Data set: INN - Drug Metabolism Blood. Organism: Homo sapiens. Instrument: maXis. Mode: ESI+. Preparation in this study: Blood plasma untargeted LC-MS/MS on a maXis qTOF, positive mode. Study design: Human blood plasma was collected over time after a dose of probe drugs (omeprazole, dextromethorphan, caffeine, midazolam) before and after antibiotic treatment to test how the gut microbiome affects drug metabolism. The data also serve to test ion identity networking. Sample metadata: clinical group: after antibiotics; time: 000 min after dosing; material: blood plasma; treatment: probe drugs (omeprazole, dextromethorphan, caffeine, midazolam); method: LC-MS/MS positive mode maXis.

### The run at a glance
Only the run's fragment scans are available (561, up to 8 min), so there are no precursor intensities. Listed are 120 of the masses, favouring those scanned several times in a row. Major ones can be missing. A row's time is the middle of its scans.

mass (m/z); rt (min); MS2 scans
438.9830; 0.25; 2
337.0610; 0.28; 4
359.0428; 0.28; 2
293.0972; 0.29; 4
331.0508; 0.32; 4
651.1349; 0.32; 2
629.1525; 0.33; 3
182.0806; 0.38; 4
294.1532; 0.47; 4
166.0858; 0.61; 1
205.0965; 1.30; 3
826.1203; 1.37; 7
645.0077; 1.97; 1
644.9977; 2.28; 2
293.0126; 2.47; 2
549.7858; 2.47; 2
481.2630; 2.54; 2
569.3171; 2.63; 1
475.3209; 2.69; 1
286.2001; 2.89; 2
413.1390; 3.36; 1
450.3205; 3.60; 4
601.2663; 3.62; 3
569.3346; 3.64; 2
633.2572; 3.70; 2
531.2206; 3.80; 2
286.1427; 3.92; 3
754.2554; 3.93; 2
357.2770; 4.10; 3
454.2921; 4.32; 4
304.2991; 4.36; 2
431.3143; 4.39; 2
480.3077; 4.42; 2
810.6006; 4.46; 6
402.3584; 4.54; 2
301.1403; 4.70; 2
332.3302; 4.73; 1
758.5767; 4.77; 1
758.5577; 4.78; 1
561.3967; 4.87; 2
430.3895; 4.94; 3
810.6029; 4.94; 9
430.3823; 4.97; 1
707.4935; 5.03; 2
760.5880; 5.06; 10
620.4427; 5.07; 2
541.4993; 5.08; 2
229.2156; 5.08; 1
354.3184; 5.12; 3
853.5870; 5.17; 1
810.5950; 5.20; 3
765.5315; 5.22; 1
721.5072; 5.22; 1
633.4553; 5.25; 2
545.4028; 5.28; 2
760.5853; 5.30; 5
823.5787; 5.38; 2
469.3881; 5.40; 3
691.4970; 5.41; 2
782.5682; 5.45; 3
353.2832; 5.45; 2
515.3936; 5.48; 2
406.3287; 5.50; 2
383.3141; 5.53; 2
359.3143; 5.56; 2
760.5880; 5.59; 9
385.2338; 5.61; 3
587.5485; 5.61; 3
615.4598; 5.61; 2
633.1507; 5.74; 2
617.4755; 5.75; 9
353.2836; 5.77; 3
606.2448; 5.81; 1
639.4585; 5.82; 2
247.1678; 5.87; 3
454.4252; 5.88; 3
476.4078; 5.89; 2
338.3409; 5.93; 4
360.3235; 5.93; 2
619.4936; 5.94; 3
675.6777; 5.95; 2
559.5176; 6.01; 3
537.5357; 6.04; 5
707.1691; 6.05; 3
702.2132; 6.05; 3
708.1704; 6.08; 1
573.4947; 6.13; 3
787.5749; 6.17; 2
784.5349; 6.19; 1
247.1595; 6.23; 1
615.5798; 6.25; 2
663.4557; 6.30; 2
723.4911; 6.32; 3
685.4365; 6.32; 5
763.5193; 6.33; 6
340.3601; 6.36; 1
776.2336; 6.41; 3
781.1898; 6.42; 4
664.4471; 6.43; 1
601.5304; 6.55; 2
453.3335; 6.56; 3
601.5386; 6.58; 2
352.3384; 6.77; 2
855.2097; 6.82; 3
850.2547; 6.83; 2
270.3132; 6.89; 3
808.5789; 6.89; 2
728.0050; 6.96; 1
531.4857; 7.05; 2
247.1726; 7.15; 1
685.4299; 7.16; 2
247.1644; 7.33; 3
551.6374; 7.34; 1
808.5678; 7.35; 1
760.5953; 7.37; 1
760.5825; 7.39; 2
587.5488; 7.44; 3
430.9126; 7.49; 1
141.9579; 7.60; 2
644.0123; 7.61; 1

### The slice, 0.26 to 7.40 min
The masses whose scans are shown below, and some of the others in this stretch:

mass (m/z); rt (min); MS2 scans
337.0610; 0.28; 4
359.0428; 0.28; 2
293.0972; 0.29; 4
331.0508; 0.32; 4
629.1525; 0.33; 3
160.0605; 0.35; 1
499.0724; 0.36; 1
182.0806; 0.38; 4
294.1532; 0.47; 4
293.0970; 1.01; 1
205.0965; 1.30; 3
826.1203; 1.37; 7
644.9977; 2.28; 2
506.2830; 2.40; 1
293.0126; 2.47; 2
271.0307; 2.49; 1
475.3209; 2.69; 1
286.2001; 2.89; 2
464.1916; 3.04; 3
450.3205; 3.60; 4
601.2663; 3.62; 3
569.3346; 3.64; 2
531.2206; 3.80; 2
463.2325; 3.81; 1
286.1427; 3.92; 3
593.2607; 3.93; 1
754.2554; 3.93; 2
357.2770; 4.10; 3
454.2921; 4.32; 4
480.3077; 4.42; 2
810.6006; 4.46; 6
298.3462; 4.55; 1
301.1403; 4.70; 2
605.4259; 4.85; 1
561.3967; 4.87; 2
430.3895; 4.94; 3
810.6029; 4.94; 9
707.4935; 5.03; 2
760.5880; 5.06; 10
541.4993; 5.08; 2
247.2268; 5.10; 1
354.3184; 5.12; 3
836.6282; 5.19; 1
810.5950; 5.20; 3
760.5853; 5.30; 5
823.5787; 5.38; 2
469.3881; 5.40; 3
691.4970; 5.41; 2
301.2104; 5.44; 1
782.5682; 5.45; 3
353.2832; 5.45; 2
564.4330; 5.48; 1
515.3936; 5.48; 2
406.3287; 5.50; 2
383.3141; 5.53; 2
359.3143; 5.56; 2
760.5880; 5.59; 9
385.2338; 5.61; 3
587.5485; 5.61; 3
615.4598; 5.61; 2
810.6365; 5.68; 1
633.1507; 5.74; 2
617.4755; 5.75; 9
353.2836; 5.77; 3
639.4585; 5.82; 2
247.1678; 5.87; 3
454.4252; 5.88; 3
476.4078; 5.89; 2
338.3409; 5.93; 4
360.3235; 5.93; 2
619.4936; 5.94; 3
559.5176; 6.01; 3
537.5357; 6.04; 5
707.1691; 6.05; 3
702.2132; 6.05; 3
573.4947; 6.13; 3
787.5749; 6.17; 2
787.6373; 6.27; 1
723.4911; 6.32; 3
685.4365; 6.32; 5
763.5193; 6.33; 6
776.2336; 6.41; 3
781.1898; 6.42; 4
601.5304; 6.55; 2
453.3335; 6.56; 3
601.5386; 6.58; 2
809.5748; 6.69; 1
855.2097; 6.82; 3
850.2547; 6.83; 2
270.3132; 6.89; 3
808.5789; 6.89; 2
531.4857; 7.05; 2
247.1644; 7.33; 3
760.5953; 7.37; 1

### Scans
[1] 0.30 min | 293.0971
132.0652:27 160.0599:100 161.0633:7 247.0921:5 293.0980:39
Neutral formula C10H16N2O8 ([M+H]+); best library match EDTA, SMILES OC(=O)CN(CCN(CC(=O)O)CC(=O)O)CC(=O)O.
Peak assignments:
  m/z 293.0980 C10H17N2O8+ (precursor)
  m/z 247.0921 C9H15N2O6+ loss of CH2O2
  m/z 160.0599 C6H10NO4+ (*CCN(CC(=O)O)CC(=O)O)
  m/z 132.0652 C5H10NO3+ loss of C5H7NO5

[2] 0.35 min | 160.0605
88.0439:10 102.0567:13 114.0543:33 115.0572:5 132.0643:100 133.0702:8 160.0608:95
Ion formula C6H10NO4+; adduct and structure open. Possibly formed in the source.
Peak assignments:
  m/z 160.0608 C6H10NO4+ (precursor)
  m/z 132.0643 C5H10NO3+ loss of CO
  m/z 114.0543 C5H8NO2+ loss of CH2O2
  m/z 102.0567 C4H8NO2+ loss of C2H2O2

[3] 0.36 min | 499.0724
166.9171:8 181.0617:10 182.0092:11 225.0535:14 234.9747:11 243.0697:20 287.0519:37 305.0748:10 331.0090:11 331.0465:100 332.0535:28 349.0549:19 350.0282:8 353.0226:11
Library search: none. Candidate ion formulas, none certain: C14H20N4O14P+ 0.12.

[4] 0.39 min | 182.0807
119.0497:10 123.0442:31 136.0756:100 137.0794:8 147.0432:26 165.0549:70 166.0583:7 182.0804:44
Putatively Tyrosine (C9H11NO3, [M+H]+): NC(Cc1ccc(O)cc1)C(=O)O.
Peak assignments:
  m/z 182.0804 C9H12NO3+ (precursor)
  m/z 165.0549 C9H9O3+ loss of NH3
  m/z 147.0432 C9H7O2+ loss of H2O + NH3
  m/z 136.0756 C8H10NO+ loss of CH2O2
  m/z 123.0442 C7H7O2+ loss of C2H5NO
  m/z 119.0497 C8H7O+ loss of CH5NO2

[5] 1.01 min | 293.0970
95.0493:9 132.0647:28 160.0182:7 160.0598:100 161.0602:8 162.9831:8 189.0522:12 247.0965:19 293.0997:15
C10H16N2O8, seen as [M+H]+; assigned to EDTA, O=C(O)CN(CCN(CC(=O)O)CC(=O)O)CC(=O)O.
Candidates for C10H16N2O8 [M+H]+, with the chance of each:
  92% EDTA, O=C(O)CN(CCN(CC(=O)O)CC(=O)O)CC(=O)O
  8% other
Peak assignments:
  m/z 293.0997 C10H17N2O8+ (precursor)
  m/z 189.0522 C6H9N2O5+ loss of C4H8O3
  m/z 160.0598 C6H10NO4+ (*CCN(CC(=O)O)CC(=O)O)
  m/z 132.0647 C5H10NO3+ loss of C5H7NO5
  m/z 95.0493 C6H7O+ loss of C4H10N2O7

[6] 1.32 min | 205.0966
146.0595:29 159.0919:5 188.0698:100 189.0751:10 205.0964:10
[M+H]+ of Tryptophan (C11H12N2O2); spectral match. c1cccc2c(CC(N)C(=O)O)c[nH]c12 Could also be O=C(O)CNCc1c[nH]c2ccccc12.
Peak assignments:
  m/z 205.0964 C11H13N2O2+ (precursor)
  m/z 188.0698 C11H10NO2+ loss of NH3
  m/z 159.0919 C10H11N2+ loss of CH2O2
  m/z 146.0595 C9H8NO+ loss of C2H5NO

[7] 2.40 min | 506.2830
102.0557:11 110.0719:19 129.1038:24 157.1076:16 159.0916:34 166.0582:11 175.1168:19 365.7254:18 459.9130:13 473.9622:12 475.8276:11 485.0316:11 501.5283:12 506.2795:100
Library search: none. No confident formula. Low-mass fragments fit 129.1038 C6H13N2O+, 102.0557 C4H8NO2+.

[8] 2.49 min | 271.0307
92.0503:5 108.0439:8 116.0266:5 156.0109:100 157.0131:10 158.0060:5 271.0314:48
[M+H]+ of sulfamethizole (C9H10N4O2S2); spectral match. O=S(=O)(Nc1nnc(C)s1)c1ccc(N)cc1.
Peak assignments:
  m/z 271.0314 C9H11N4O2S2+ (precursor)
  m/z 156.0109 C6H6NO2S+ (*S(=O)(=O)c1ccc(N)cc1)
  m/z 116.0266 C3H6N3S+ loss of C6H5NO2S
  m/z 108.0439 C6H6NO+ loss of C3H5N3OS2
  m/z 92.0503 C6H6N+ (*c1ccc(N)cc1)

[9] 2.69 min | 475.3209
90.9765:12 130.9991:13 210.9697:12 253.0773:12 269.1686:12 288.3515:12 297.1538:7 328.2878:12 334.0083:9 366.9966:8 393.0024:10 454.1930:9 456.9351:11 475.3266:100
Tentative composition C24H44N4NaO4+. This ion alone may not settle the call.

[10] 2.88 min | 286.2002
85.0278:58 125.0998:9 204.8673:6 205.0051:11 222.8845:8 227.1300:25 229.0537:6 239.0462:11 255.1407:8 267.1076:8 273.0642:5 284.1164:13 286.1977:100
Ion formula C15H28NO4+; adduct and structure open. Class: Fatty Acyls.
Peak assignments:
  m/z 227.1300 C12H19O4+ loss of C3H9N
  m/z 85.0278 C4H5O2+

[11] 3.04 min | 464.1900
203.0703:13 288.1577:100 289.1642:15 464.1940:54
Likely formula C23H29NO9 ([M+H]+, ion C23H30NO9+).
Candidates for C23H29NO9 [M+H]+, with the chance of each:
  20% COc1cc(C=CC=CC(=O)N2CCCCC2)ccc1OC1OC(C(=O)O)C(O)C(O)C1O (in silico)
  80% other
Peak assignments:
  m/z 464.1940 C23H30NO9+ (precursor)
  m/z 289.1642 C14H25O6+ loss of C9H5NO3
  m/z 288.1577 C17H22NO3+ loss of C6H8O6
  m/z 203.0703 C12H11O3+

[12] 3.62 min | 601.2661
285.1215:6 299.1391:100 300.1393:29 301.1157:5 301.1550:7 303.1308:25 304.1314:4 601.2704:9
Ion formula C33H37N4O7+; adduct and structure open. Class: Tetrapyrroles and derivatives.
Peak assignments:
  m/z 601.2704 C33H37N4O7+ (precursor)
  m/z 301.1550 C17H21N2O3+
  m/z 300.1393 C21H18NO+
  m/z 299.1391 C17H19N2O3+

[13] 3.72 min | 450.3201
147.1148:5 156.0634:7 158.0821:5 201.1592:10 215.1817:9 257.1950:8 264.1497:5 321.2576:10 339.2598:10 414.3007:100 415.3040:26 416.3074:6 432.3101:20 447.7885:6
Glycoursodeoxycholic acid, CC(CCC(=O)NCC(=O)O)C1CCC2C3C(O)CC4CC(O)CCC4(C)C3CCC12C or a close isomer (C26H43NO5, [M+H]+).
Peak assignments:
  m/z 432.3101 C26H42NO4+ loss of H2O
  m/z 414.3007 C26H40NO3+ loss of 2 H2O
  m/z 321.2576 C24H33+
  m/z 215.1817 C16H23+
  m/z 158.0821 C7H12NO3+

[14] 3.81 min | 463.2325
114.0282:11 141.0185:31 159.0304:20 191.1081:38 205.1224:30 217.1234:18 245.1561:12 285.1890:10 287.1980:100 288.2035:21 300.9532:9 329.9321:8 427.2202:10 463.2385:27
Ion formula C25H35O8+; adduct and structure open.
Peak assignments:
  m/z 287.1980 C19H27O2+ loss of C6H8O6
  m/z 245.1561 C16H21O2+
  m/z 217.1234 C14H17O2+
  m/z 205.1224 C13H17O2+
  m/z 191.1081 C12H15O2+
  m/z 159.0304 C6H7O5+
  m/z 141.0185 C6H5O4+

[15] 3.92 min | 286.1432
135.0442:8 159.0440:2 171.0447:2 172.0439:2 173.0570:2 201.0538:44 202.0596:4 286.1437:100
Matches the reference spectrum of Piperine. Formula C17H19NO3, ion [M+H]+, structure O=C(C=CC=Cc1ccc2c(c1)OCO2)N1CCCCC1.
Peak assignments:
  m/z 286.1437 C17H20NO3+ (precursor)
  m/z 201.0538 C12H9O3+ (*C(=O)C=CC=Cc1ccc2c(c1)OCO2)
  m/z 171.0447 C11H7O2+ loss of C6H13NO
  m/z 159.0440 C10H7O2+ loss of C7H13NO
  m/z 135.0442 C8H7O2+ loss of C9H13NO

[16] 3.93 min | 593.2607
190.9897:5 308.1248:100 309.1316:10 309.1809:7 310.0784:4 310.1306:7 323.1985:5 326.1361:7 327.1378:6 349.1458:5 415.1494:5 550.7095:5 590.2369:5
Comes out with scan 15, and together they fit one molecule, C17H19NO3, as [M+H]+ there and [2M+Na]+ here. So this ion is probably C34H38N2NaO6+.
Peak assignments:
  m/z 349.1458 C22H21O4+
  m/z 310.1306 C15H20NO6+

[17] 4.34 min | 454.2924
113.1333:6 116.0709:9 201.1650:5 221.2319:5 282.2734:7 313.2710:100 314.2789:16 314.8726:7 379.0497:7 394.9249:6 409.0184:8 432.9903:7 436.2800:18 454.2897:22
lysophosphatidylethanolamine; LPE 16:0; C21H44NO7P; [M+H]+. The spectrum gives chain length, not branching or attachment site.
Peak assignments:
  m/z 454.2897 C21H45NO7P+ (precursor)
  m/z 436.2800 C21H43NO6P+ loss of H2O
  m/z 313.2710 C19H37O3+ loss of C2H8NO4P
  m/z 201.1650 C15H21+
  m/z 116.0709 C5H10NO2+
  m/z 113.1333 C8H17+

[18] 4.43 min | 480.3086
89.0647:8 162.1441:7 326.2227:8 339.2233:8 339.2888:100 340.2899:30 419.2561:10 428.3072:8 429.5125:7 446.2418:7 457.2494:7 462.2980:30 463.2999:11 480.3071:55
LPE 18:1, C23H46NO7P, [M+H]+; lysophosphatidylethanolamine by its class-specific fragments.
Peak assignments:
  m/z 480.3071 C23H47NO7P+ (precursor)
  m/z 462.2980 C23H45NO6P+ loss of H2O
  m/z 419.2561 C21H40O6P+ loss of C2H7NO
  m/z 339.2888 C21H39O3+ loss of C2H8NO4P

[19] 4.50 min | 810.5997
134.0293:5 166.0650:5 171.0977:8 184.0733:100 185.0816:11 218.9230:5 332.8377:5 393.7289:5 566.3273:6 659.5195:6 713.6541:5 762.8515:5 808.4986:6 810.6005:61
phosphatidylcholine; PC 38:4; C46H84NO8P; [M+H]+.
Peak assignments:
  m/z 810.6005 C46H85NO8P+ (precursor)
  m/z 185.0816 C9H13O4+
  m/z 184.0733 C5H15NO4P+
  m/z 166.0650 C12H8N+

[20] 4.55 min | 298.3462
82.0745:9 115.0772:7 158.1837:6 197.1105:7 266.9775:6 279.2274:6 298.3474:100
Tentative composition C20H44N+. This scan alone may not settle the call.

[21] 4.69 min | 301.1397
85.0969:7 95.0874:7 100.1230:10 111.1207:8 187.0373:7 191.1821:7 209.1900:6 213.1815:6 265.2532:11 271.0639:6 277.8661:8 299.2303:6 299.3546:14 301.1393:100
Tentative composition C16H22NaO4+. This scan alone may not settle the call.

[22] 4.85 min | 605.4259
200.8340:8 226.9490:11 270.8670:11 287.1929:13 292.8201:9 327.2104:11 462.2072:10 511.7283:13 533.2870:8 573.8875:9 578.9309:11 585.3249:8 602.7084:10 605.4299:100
Tentative composition C30H62NaO10+. This ion alone may not settle the call.

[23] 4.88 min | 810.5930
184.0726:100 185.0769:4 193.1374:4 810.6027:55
Tentative composition C46H85NO8P+.
Peak assignments:
  m/z 810.6027 C46H85NO8P+ (precursor)
  m/z 184.0726 C5H15NO4P+

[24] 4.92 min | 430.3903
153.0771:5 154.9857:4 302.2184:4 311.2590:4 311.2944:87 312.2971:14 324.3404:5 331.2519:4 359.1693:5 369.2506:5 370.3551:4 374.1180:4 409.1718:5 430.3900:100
Tentative composition C25H52NO4+.
Peak assignments:
  m/z 430.3900 C25H52NO4+ (precursor)
  m/z 311.2944 C20H39O2+ loss of C5H13NO2

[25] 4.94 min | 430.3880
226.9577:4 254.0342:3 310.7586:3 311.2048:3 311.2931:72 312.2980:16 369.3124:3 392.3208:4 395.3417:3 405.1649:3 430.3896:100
Tentative composition C25H52NO4+. This scan alone may not settle the call.
Peak assignments:
  m/z 430.3896 C25H52NO4+ (precursor)
  m/z 311.2931 C20H39O2+ loss of C5H13NO2

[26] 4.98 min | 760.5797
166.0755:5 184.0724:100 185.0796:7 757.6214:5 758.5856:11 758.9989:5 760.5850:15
Tentative composition C42H83NO8P+.
Peak assignments:
  m/z 760.5850 C42H83NO8P+ (precursor)
  m/z 185.0796 C9H13O4+
  m/z 184.0724 C5H15NO4P+

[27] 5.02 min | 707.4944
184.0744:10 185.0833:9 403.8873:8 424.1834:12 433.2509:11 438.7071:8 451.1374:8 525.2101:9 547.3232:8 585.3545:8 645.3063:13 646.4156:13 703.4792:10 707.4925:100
Tentative composition C36H72N2O9P+. This ion alone may not settle the call.

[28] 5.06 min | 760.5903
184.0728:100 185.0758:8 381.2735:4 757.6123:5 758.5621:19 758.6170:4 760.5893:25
Likely formula C42H82NO8P ([M+H]+, ion C42H83NO8P+).
Peak assignments:
  m/z 760.5893 C42H83NO8P+ (precursor)
  m/z 184.0728 C5H15NO4P+

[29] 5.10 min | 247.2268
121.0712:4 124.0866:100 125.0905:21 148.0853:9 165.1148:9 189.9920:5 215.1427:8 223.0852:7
Tentative composition C14H31O3+. This ion alone may not settle the call. Some main peaks are unassigned, so the spectrum may be mixed.

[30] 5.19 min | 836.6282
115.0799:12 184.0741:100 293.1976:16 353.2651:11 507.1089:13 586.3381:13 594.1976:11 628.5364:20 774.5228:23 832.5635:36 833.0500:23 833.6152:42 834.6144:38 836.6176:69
Tentative composition C47H92KNO6P+. This ion alone may not settle the call.

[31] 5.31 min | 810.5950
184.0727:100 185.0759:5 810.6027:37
Likely the lipid PC 38:4 (C46H84NO8P, [M+H]+). This scan alone may not settle the call.
Peak assignments:
  m/z 810.6027 C46H85NO8P+ (precursor)
  m/z 184.0727 C5H15NO4P+

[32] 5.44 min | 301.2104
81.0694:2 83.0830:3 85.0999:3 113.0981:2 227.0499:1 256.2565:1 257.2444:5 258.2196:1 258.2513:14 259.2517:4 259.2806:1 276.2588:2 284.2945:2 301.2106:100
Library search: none. No confident formula. Low-mass fragments fit 85.0999 C6H13+.

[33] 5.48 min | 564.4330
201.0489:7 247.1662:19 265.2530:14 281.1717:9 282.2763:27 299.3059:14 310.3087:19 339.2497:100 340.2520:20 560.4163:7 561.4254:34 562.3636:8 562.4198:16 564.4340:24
Tentative composition C32H60NaO6+. What was isolated is the M+1 isotope of that ion.

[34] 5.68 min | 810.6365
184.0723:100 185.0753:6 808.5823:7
Tentative composition C47H89NO7P+.
Peak assignments:
  m/z 184.0723 C5H15NO4P+

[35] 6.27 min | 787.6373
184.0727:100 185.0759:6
Tentative composition C45H89NO7P+.

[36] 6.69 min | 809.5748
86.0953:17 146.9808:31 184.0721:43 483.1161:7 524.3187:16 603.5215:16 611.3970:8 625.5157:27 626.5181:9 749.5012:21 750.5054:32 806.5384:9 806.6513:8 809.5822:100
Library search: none. No confident formula. Losses from the precursor: C3H9N to 750.5054. Low-mass fragments fit 86.0953 C5H12N+.

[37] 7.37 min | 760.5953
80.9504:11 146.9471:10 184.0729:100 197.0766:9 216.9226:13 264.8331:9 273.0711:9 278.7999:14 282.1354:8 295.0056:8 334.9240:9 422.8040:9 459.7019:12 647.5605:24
Likely the lipid PC 34:1 (C42H82NO8P, [M+H]+). This scan alone may not settle the call.
Peak assignments:
  m/z 647.5605 C41H75O5+
  m/z 282.1354 C14H20NO5+
  m/z 184.0729 C5H15NO4P+
  m/z 146.9471 C3O5P+

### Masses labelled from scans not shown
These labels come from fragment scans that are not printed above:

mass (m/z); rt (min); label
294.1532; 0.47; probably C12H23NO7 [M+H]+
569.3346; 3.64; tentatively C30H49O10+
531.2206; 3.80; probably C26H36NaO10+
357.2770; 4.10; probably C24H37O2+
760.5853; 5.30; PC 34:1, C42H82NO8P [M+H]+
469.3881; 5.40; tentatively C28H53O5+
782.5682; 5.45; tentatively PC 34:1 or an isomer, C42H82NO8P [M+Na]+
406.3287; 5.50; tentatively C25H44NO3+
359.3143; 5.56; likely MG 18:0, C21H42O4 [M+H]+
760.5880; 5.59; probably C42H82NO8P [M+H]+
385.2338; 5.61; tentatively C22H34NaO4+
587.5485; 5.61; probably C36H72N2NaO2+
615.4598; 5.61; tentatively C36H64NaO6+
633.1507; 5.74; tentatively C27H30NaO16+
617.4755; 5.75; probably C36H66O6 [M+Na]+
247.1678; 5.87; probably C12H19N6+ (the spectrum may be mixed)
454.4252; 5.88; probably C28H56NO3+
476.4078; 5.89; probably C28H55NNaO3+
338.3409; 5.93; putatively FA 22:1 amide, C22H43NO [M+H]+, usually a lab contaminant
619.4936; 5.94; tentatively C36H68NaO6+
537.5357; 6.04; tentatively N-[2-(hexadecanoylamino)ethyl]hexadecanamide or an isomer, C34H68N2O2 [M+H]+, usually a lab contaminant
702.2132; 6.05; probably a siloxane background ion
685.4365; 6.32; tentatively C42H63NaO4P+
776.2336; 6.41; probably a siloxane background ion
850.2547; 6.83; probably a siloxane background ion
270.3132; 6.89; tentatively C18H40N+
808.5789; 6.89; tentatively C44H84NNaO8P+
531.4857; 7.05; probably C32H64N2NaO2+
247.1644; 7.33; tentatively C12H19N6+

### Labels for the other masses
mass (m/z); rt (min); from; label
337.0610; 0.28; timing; probably [M+2Na-H]+ of the molecule that gives 293.0972 (putatively EDTA), usually a lab contaminant
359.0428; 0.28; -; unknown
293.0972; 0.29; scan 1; putatively EDTA, C10H16N2O8 [M+H]+, usually a lab contaminant
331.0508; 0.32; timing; probably [M+K]+ of the molecule that gives 293.0972 (putatively EDTA), usually a lab contaminant
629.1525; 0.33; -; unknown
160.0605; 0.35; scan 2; C6H10NO4+
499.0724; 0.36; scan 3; unknown
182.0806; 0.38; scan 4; putatively Tyrosine, C9H11NO3 [M+H]+
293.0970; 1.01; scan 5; EDTA, C10H16N2O8 [M+H]+, usually a lab contaminant
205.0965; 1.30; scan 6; putatively Tryptophan or an isomer, C11H12N2O2 [M+H]+
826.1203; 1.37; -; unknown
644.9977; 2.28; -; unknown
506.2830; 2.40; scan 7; unknown
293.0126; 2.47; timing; probably [M+Na]+ of the molecule that gives 271.0307 (putatively sulfamethizole), often an added standard
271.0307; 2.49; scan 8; putatively sulfamethizole, C9H10N4O2S2 [M+H]+, often an added standard
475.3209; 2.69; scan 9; tentatively C24H44N4NaO4+
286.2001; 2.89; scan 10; C15H28NO4+
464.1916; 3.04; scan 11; probably C23H29NO9 [M+H]+
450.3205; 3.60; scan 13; Glycoursodeoxycholic acid or an isomer, C26H43NO5 [M+H]+
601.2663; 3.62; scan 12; C33H37N4O7+
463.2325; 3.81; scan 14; C25H35O8+
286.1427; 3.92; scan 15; putatively Piperine, C17H19NO3 [M+H]+
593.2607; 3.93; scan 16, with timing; probably [2M+Na]+ of the molecule that gives 286.1427 (putatively Piperine)
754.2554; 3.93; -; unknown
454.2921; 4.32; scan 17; LPE 16:0, C21H44NO7P [M+H]+
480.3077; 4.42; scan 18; LPE 18:1, C23H46NO7P [M+H]+
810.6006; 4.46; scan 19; PC 38:4, C46H84NO8P [M+H]+
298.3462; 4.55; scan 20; tentatively C20H44N+
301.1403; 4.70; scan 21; tentatively C16H22NaO4+
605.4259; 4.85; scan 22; tentatively C30H62NaO10+, in a PEG-type series, so probably a contaminant
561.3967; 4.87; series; probably an ethoxylated polymer, one of a series with steps of C2H4O
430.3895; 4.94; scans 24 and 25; tentatively C25H52NO4+
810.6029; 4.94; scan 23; tentatively C46H85NO8P+
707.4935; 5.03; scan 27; tentatively C36H72N2O9P+
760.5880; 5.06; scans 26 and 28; probably C42H82NO8P [M+H]+
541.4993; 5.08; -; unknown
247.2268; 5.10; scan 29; tentatively C14H31O3+ (the spectrum may be mixed)
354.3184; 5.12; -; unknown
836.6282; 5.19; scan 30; tentatively C47H92KNO6P+
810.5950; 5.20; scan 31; likely PC 38:4, C46H84NO8P [M+H]+
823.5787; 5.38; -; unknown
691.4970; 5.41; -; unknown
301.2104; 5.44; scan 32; unknown
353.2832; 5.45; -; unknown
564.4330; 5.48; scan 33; perhaps an isotope peak of C32H60NaO6+
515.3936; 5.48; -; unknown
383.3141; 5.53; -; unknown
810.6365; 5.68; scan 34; tentatively C47H89NO7P+
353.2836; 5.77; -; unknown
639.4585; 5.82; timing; probably [M+2Na-H]+ of the molecule that gives 617.4755 (C36H66O6)
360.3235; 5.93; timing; probably [M+Na]+ of the molecule that gives 338.3409 (putatively FA 22:1 amide), usually a lab contaminant
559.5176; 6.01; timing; probably [M+Na]+ of the molecule that gives 537.5357 (tentatively N-[2-(hexadecanoylamino)ethyl]hexadecanamide or an isomer), usually a lab contaminant
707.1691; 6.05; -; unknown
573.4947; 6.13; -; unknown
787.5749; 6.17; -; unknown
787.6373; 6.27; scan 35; perhaps an isotope peak of C45H89NO7P+
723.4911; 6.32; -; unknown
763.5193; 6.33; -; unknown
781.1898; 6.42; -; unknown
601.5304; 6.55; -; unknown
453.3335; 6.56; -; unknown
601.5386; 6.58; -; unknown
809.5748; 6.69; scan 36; unknown
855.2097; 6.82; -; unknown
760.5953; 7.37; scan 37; likely PC 34:1, C42H82NO8P [M+H]+

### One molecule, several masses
- At 0.29 min, 3 masses probably come from one molecule, putatively EDTA (C10H16N2O8), usually a lab contaminant: 293.0972 [M+H]+, 331.0508 [M+K]+ and 337.0610 [M+2Na-H]+.
- At 2.49 min, 2 masses probably come from one molecule, putatively sulfamethizole (C9H10N4O2S2), often an added standard: 271.0307 [M+H]+ and 293.0126 [M+Na]+.
- At 3.92 min, 2 masses probably come from one molecule, putatively Piperine (C17H19NO3): 286.1427 [M+H]+ and 593.2607 [2M+Na]+.
- At 5.75 min, 2 masses probably come from one molecule, C36H66O6: 617.4755 [M+Na]+ and 639.4585 [M+2Na-H]+.
- At 5.93 min, 2 masses probably come from one molecule, putatively FA 22:1 amide (C22H43NO), usually a lab contaminant: 338.3409 [M+H]+ and 360.3235 [M+Na]+.
- At 6.04 min, 2 masses probably come from one molecule, tentatively N-[2-(hexadecanoylamino)ethyl]hexadecanamide or an isomer (C34H68N2O2), usually a lab contaminant: 537.5357 [M+H]+ and 559.5176 [M+Na]+.